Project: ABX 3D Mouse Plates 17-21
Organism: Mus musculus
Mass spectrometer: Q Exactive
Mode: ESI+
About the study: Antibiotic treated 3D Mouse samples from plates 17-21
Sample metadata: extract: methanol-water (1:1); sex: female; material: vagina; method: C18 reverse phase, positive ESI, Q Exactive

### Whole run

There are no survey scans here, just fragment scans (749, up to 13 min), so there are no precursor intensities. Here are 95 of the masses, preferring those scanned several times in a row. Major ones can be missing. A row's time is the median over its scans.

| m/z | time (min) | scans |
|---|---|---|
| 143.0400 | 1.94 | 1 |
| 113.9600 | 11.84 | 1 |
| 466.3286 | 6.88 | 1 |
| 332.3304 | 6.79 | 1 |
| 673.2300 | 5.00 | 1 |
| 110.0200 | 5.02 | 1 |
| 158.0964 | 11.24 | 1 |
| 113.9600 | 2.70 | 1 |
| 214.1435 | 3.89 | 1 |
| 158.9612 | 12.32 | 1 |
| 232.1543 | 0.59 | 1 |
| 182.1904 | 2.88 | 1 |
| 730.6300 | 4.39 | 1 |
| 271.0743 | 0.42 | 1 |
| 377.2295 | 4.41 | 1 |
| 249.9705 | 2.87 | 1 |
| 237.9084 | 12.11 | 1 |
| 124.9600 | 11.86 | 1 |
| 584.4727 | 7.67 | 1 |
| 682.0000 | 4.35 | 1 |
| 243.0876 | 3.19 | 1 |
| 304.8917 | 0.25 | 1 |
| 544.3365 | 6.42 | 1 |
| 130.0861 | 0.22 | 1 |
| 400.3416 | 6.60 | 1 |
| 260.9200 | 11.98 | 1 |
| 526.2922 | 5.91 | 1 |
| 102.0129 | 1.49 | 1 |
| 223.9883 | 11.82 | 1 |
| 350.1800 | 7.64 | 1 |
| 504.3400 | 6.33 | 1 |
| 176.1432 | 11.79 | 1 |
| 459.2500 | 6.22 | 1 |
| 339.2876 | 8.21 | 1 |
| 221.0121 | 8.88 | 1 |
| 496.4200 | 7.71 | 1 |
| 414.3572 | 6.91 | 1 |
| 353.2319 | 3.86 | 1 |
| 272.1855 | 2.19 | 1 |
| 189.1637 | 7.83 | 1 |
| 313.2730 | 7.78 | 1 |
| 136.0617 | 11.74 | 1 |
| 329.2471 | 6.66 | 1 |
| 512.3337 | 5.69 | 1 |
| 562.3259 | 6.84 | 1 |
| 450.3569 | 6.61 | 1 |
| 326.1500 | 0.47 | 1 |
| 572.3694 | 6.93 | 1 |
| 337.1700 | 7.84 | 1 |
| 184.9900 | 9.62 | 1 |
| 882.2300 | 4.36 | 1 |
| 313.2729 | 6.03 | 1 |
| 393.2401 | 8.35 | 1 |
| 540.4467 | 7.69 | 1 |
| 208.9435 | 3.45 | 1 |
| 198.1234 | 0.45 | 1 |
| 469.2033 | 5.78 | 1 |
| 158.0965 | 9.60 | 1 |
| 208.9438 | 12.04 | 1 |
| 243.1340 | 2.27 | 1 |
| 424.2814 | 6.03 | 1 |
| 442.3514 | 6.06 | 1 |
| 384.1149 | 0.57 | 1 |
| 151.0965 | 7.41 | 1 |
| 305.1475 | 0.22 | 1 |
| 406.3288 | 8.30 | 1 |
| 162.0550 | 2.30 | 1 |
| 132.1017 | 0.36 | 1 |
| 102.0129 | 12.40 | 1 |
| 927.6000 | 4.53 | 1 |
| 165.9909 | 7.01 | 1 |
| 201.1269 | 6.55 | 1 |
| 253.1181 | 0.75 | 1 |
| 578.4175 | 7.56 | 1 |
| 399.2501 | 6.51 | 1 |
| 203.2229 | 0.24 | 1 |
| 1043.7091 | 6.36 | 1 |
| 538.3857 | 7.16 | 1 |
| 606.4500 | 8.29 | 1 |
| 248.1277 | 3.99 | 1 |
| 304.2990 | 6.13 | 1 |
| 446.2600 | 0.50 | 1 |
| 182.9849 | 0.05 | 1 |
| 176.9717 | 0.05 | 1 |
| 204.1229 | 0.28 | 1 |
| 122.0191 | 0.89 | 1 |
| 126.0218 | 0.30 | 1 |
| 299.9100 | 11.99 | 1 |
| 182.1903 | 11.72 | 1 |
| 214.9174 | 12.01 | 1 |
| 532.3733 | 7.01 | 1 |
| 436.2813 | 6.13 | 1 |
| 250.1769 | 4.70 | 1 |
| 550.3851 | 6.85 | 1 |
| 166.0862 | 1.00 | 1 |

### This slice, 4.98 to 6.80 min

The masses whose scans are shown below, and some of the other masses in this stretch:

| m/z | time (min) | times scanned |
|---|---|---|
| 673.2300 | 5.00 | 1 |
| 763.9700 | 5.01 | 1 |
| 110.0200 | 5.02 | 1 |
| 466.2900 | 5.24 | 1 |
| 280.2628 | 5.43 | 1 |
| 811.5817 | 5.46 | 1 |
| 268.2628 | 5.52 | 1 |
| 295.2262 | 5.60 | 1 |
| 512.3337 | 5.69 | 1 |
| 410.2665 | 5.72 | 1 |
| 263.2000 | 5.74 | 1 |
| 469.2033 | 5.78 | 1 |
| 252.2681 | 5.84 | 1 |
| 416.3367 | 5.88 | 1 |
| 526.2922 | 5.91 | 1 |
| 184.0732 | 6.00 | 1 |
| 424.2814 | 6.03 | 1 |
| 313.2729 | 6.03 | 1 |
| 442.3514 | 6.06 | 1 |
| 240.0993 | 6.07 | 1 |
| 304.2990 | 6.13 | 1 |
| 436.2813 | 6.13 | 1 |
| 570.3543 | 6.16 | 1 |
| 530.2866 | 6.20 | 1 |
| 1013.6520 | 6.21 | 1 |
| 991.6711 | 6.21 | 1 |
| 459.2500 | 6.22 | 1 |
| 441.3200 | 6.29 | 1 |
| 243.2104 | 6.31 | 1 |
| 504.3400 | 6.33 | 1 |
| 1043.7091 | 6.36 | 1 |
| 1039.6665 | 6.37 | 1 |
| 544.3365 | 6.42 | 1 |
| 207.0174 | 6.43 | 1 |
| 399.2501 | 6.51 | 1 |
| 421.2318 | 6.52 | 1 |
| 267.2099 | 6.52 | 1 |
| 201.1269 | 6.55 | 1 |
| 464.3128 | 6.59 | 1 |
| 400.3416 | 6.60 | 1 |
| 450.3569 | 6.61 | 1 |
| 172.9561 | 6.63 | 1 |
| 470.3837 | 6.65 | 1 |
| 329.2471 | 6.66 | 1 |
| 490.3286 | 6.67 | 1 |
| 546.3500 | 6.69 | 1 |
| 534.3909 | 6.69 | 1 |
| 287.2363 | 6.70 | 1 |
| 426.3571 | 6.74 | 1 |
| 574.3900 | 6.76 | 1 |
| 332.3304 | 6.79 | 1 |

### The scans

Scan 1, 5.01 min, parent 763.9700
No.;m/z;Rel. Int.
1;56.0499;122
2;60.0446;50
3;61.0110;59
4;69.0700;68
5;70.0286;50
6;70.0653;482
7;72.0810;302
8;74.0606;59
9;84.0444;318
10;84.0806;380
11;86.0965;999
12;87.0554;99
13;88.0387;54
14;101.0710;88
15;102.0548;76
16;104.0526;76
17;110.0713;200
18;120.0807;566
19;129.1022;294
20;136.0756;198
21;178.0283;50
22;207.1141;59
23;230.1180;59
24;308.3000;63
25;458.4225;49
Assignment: By mass alone: 136.0756 C8H10NO+, 129.1022 C6H13N2O+, 120.0807 C8H10N+, 110.0713 C5H8N3+, 102.0548 C4H8NO2+, 101.0710 C4H9N2O+, 88.0387 C3H6NO2+, 87.0554 C3H7N2O+, 86.0965 C5H12N+, 84.0806 C5H10N+, 84.0444 C4H6NO+, 74.0606 C3H8NO+, 72.0810 C4H10N+, 70.0653 C4H8N+, 70.0286 C3H4NO+, 69.0700 C5H9+, 60.0446 C2H6NO+, 56.0499 C3H6N+. Commonly read as 136.0756 (tyrosine immonium), 120.0807 (phenylalanine immonium), 110.0713 (histidine immonium), though other structures fit. Formula: undetermined. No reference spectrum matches.

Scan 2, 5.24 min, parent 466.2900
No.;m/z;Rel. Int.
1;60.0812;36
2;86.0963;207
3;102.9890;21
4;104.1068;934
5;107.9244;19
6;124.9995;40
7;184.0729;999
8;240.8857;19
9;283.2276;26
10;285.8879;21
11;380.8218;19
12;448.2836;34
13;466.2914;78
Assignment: Fragments are those of a lysophosphatidylcholine. Mass fits LPC 14:1, C22H44NO7P, as [M+H]+.
Peak formulas, by exact mass: 466.2914 C22H45NO7P+ precursor; 184.0729 C5H15NO4P+; 124.9995 C2H6O4P+; 104.1068 C5H14NO+; 86.0963 C5H12N+

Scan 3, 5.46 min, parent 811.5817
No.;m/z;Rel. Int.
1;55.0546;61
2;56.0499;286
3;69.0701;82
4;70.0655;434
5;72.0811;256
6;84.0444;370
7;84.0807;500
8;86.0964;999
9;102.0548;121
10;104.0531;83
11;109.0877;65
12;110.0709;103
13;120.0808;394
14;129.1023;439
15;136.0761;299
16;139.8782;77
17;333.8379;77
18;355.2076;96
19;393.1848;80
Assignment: By mass alone: 136.0761 C8H10NO+, 129.1023 C6H13N2O+, 120.0808 C8H10N+, 110.0709 C5H8N3+, 102.0548 C4H8NO2+, 86.0964 C5H12N+, 84.0807 C5H10N+, 84.0444 C4H6NO+, 72.0811 C4H10N+, 70.0655 C4H8N+, 69.0701 C5H9+, 56.0499 C3H6N+, 55.0546 C4H7+. Commonly read as 136.0761 (tyrosine immonium), 120.0808 (phenylalanine immonium), 86.0964 (leucine or isoleucine immonium), though other structures fit. Formula: undetermined. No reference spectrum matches.

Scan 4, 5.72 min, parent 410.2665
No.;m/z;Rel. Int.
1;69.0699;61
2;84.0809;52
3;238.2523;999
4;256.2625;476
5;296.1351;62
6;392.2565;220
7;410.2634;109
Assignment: [M+H]+ of LPE O-14:1, C19H40NO6P.
Peak formulas, by exact mass: 410.2634 C19H41NO6P+ precursor; 392.2565 C19H39NO5P+ (H2O lost); 256.2625 C16H34NO+; 238.2523 C16H32N+; 84.0809 C5H10N+; 69.0699 C5H9+

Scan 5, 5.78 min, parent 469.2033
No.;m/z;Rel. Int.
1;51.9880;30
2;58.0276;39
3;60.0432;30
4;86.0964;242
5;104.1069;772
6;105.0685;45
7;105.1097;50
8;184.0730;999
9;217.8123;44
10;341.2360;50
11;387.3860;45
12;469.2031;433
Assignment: By mass alone: 104.1069 C5H14NO+, 86.0964 C5H12N+. Commonly read as 104.1069 (choline), though other structures fit. Formula: undetermined. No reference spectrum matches.

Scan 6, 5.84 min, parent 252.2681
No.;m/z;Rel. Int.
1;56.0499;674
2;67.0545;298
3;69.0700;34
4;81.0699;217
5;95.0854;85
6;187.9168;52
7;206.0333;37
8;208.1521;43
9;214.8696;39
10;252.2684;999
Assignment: Composition C17H34N+; not identified further.
Peak formulas, by exact mass: 252.2684 C17H34N+ precursor; 95.0854 C7H11+; 81.0699 C6H9+; 69.0700 C5H9+; 67.0545 C5H7+; 56.0499 C3H6N+

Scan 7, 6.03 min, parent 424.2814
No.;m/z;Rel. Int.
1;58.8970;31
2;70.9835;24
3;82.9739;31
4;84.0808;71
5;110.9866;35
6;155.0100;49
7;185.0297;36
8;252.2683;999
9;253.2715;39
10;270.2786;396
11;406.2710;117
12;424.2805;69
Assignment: C20H43NO6P+; most likely C20H42NO6P as [M+H]+. No structure assigned.
Peak formulas, by exact mass: 424.2805 C20H43NO6P+ precursor; 406.2710 C20H41NO5P+ (H2O lost); 270.2786 C17H36NO+; 252.2683 C17H34N+; 155.0100 C3H8O5P+; 84.0808 C5H10N+

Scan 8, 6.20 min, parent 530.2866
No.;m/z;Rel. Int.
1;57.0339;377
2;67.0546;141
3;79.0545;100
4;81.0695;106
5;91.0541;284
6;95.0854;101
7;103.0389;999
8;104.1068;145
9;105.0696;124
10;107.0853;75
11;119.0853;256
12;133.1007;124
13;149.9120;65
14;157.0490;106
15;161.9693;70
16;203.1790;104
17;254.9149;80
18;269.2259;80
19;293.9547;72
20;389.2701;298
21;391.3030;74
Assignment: Tentative composition C26H45NO8P+.
Peak formulas, by exact mass: 269.2259 C20H29+; 203.1790 C15H23+; 157.0490 C7H9O4+; 133.1007 C10H13+; 119.0853 C9H11+; 107.0853 C8H11+; 105.0696 C8H9+; 104.1068 C5H14NO+; 103.0389 C4H7O3+; 95.0854 C7H11+; 91.0541 C7H7+; 81.0695 C6H9+; 79.0545 C6H7+; 67.0546 C5H7+; 57.0339 C3H5O+

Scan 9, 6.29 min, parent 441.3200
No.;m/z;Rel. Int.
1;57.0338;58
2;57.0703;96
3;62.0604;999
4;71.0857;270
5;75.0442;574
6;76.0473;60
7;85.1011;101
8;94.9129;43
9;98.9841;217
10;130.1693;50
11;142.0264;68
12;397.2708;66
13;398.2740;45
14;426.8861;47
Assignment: By mass alone: 85.1011 C6H13+, 75.0442 C3H7O2+, 71.0857 C5H11+, 62.0604 C2H8NO+, 57.0703 C4H9+, 57.0338 C3H5O+. Formula: undetermined. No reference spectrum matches.

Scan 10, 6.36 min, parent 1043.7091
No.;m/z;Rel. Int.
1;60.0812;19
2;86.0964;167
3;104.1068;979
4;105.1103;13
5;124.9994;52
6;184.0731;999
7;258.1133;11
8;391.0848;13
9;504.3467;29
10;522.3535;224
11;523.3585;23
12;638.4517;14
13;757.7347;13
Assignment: By mass alone: 104.1068 C5H14NO+, 86.0964 C5H12N+. Commonly read as 104.1068 (choline), though other structures fit. Formula: undetermined. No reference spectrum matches.

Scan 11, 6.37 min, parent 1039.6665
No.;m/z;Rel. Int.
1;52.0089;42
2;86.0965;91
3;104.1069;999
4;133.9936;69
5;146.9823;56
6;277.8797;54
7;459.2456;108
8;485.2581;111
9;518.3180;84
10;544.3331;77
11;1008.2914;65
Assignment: A weak lead: LPC 18:2, C26H50NO7P, [2M+H]+. This ion alone may not settle the call.
Peak formulas, by exact mass: 104.1069 C5H14NO+; 86.0965 C5H12N+

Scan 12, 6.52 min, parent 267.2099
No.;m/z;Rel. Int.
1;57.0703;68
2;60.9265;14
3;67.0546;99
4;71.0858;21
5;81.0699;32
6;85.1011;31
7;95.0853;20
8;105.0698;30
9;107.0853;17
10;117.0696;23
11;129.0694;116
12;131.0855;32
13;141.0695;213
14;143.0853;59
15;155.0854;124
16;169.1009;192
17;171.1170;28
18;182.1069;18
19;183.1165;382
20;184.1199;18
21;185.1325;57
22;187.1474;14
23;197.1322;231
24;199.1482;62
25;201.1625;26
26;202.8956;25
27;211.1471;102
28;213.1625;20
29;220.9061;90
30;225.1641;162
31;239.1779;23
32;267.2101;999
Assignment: Composition C20H27+; not identified further.
Peak formulas, by exact mass: 267.2101 C20H27+ precursor; 225.1641 C17H21+ (C3H6 lost); 211.1471 C16H19+ (C4H8 lost); 199.1482 C15H19+ (C5H8 lost); 197.1322 C15H17+ (C5H10 lost); 185.1325 C14H17+ (C6H10 lost); 183.1165 C14H15+ (C6H12 lost); 171.1170 C13H15+ (C7H12 lost); 169.1009 C13H13+ (C7H14 lost); 155.0854 C12H11+; 143.0853 C11H11+; 141.0695 C11H9+; 131.0855 C10H11+; 129.0694 C10H9+; 117.0696 C9H9+; 107.0853 C8H11+; 105.0698 C8H9+; 95.0853 C7H11+; 85.1011 C6H13+; 81.0699 C6H9+; 71.0858 C5H11+; 67.0546 C5H7+; 57.0703 C4H9+
Ranked candidates for C20H28O [M+H-H2O]+: Dehydroabietal, CC(C)c1ccc2c(c1)CCC1C(C)(C=O)CCCC21C, p=0.22; other, p=0.78

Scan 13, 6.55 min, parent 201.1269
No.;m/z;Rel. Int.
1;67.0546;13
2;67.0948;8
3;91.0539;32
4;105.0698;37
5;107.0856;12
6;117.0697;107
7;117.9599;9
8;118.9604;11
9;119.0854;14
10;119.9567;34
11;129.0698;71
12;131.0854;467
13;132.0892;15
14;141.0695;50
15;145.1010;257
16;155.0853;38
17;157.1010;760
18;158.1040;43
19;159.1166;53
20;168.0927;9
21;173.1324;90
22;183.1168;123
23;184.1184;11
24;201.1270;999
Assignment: Composition C14H17O+; not identified further.
Peak formulas, by exact mass: 201.1270 C14H17O+ precursor; 183.1168 C14H15+ (H2O lost); 173.1324 C13H17+ (CO lost); 159.1166 C12H15+ (C2H2O lost); 157.1010 C12H13+ (C2H4O lost); 155.0853 C12H11+ (C2H6O lost); 145.1010 C11H13+ (C3H4O lost); 141.0695 C11H9+ (C3H8O lost); 131.0854 C10H11+ (C4H6O lost); 129.0698 C10H9+ (C4H8O lost); 117.0697 C9H9+ (C5H8O lost); 105.0698 C8H9+ (C6H8O lost); 91.0539 C7H7+

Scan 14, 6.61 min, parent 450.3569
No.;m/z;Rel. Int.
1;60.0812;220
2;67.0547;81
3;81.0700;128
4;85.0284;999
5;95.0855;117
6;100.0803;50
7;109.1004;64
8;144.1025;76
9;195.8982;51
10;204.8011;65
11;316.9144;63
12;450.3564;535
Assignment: Composition C27H48NO4+; not identified further. Likely class: Fatty Acyls.
Peak formulas, by exact mass: 450.3564 C27H48NO4+ precursor; 144.1025 C7H14NO2+; 109.1004 C8H13+; 95.0855 C7H11+; 85.0284 C4H5O2+; 81.0700 C6H9+; 67.0547 C5H7+; 60.0812 C3H10N+

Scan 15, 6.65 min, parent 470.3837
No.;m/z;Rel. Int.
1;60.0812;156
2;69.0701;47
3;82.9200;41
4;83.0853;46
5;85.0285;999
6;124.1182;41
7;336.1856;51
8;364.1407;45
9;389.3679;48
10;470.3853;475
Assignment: acylcarnitine; CAR 20:1;O; C27H51NO5; [M+H]+. Only the carbons, unsaturation and extra oxygens of the chain are known.
Peak formulas, by exact mass: 470.3853 C27H52NO5+ precursor; 85.0285 C4H5O2+; 83.0853 C6H11+; 69.0701 C5H9+; 60.0812 C3H10N+

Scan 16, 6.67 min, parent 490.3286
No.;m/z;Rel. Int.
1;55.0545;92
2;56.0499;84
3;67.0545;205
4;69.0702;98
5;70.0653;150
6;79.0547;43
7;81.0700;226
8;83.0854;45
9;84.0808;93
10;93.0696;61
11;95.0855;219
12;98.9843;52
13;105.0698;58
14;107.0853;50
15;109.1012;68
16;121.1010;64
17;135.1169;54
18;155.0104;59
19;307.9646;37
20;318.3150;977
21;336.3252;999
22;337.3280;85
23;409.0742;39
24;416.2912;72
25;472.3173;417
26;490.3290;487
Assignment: A weak lead: LPE O-20:3, C25H48NO6P, [M+H]+.
Peak formulas, by exact mass: 490.3290 C25H49NO6P+ precursor; 472.3173 C25H47NO5P+ (H2O lost); 416.2912 C22H43NO4P+ (C3H6O2 lost); 336.3252 C22H42NO+; 318.3150 C22H40N+; 155.0104 C3H8O5P+; 135.1169 C10H15+; 121.1010 C9H13+; 109.1012 C8H13+; 107.0853 C8H11+; 105.0698 C8H9+; 98.9843 H4O4P+; 95.0855 C7H11+; 93.0696 C7H9+; 84.0808 C5H10N+; 83.0854 C6H11+; 81.0700 C6H9+; 79.0547 C6H7+; 70.0653 C4H8N+; 69.0702 C5H9+; 67.0545 C5H7+; 56.0499 C3H6N+; 55.0545 C4H7+

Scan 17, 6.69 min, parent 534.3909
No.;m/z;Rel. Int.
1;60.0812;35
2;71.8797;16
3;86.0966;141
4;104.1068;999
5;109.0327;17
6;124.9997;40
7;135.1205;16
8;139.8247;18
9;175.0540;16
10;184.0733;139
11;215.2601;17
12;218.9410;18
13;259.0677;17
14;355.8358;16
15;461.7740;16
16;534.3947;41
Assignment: Probably LPC O-20:2, C28H56NO6P, as [M+H]+.
Peak formulas, by exact mass: 534.3947 C28H57NO6P+ precursor; 184.0733 C5H15NO4P+; 104.1068 C5H14NO+; 86.0966 C5H12N+

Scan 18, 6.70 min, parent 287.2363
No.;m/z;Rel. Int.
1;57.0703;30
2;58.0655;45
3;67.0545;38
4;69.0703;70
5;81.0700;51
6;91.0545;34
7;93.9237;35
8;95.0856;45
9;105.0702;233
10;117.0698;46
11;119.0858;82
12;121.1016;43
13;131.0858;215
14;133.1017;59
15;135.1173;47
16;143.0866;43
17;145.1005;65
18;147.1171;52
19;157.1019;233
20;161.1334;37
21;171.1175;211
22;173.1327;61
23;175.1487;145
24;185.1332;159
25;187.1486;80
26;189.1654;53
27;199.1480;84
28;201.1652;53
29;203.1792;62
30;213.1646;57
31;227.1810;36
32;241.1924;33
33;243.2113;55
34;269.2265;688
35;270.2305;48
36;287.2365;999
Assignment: C20H31O+; most likely C20H32O2 as [M+H-H2O]+. No structure assigned.
Peak formulas, by exact mass: 287.2365 C20H31O+ precursor; 269.2265 C20H29+ (H2O lost); 243.2113 C18H27+ (C2H4O lost); 213.1646 C16H21+ (C4H10O lost); 203.1792 C15H23+ (C5H8O lost); 199.1480 C15H19+ (C5H12O lost); 187.1486 C14H19+; 185.1332 C14H17+; 175.1487 C13H19+; 173.1327 C13H17+; 171.1175 C13H15+; 157.1019 C12H13+; 147.1171 C11H15+; 145.1005 C11H13+; 135.1173 C10H15+; 133.1017 C10H13+; 131.0858 C10H11+; 121.1016 C9H13+; 119.0858 C9H11+; 117.0698 C9H9+; 105.0702 C8H9+; 95.0856 C7H11+; 91.0545 C7H7+; 81.0700 C6H9+; 69.0703 C5H9+; 67.0545 C5H7+; 57.0703 C4H9+

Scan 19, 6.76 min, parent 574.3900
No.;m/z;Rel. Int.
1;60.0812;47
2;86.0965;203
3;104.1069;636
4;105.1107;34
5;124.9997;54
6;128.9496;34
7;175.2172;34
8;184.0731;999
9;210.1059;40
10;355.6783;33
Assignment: By mass alone: 104.1069 C5H14NO+, 86.0965 C5H12N+. Commonly read as 104.1069 (choline), though other structures fit. Formula: undetermined. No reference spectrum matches.

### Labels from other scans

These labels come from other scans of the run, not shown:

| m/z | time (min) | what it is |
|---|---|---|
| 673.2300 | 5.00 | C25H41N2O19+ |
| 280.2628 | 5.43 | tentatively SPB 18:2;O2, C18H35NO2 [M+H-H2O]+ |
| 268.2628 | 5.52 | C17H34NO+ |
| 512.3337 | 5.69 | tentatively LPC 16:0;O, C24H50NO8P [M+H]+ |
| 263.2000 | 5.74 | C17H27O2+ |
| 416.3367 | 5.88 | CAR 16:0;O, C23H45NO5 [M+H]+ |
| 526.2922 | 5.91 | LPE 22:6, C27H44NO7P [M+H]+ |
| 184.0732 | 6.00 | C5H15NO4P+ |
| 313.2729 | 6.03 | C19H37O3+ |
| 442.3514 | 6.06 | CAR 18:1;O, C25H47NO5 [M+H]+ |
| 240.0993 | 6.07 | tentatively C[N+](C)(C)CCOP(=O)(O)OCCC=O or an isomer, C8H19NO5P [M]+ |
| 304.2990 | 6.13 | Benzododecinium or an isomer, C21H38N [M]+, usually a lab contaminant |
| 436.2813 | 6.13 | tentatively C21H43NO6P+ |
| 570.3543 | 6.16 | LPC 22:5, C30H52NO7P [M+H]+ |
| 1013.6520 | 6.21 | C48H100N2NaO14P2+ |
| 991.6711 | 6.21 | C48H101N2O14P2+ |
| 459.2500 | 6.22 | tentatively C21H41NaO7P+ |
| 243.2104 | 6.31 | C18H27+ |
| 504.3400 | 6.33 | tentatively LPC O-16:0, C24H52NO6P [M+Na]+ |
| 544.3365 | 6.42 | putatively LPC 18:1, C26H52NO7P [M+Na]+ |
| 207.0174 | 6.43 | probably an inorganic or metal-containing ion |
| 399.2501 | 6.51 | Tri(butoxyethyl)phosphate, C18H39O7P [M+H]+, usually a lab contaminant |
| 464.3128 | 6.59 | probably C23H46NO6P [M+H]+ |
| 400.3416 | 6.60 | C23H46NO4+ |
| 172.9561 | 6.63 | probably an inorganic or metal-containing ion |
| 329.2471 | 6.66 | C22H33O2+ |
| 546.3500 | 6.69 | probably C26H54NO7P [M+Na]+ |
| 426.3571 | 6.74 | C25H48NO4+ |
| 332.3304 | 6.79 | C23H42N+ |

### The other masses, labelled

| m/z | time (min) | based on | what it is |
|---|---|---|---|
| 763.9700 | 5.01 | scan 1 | unlabelled |
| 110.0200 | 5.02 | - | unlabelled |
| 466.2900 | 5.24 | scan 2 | LPC 14:1, C22H44NO7P [M+H]+ |
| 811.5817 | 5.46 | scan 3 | unlabelled |
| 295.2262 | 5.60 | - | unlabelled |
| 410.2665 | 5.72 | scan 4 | LPE O-14:1, C19H40NO6P [M+H]+ |
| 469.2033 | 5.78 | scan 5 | unlabelled |
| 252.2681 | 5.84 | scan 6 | C17H34N+ |
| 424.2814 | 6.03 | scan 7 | probably C20H42NO6P [M+H]+ |
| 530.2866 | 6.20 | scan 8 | tentatively C26H45NO8P+ |
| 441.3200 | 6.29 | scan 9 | unlabelled |
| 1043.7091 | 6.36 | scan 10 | unlabelled |
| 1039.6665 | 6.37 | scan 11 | tentatively LPC 18:2, C26H50NO7P [2M+H]+ |
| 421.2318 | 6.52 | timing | probably [M+Na]+ of the molecule that gives 399.2501 (Tri(butoxyethyl)phosphate), usually a lab contaminant |
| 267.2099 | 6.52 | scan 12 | C20H27+ |
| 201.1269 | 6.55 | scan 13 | C14H17O+ |
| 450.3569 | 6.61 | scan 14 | C27H48NO4+ |
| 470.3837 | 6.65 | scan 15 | CAR 20:1;O, C27H51NO5 [M+H]+ |
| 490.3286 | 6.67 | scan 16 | tentatively LPE O-20:3, C25H48NO6P [M+H]+ |
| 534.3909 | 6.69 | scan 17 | likely LPC O-20:2, C28H56NO6P [M+H]+ |
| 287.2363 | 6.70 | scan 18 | probably C20H32O2 [M+H-H2O]+ |
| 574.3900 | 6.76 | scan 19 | unlabelled |

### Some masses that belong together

- At 6.51 min, 2 masses probably come from one molecule, Tri(butoxyethyl)phosphate (C18H39O7P), usually a lab contaminant: 399.2501 [M+H]+ and 421.2318 [M+Na]+.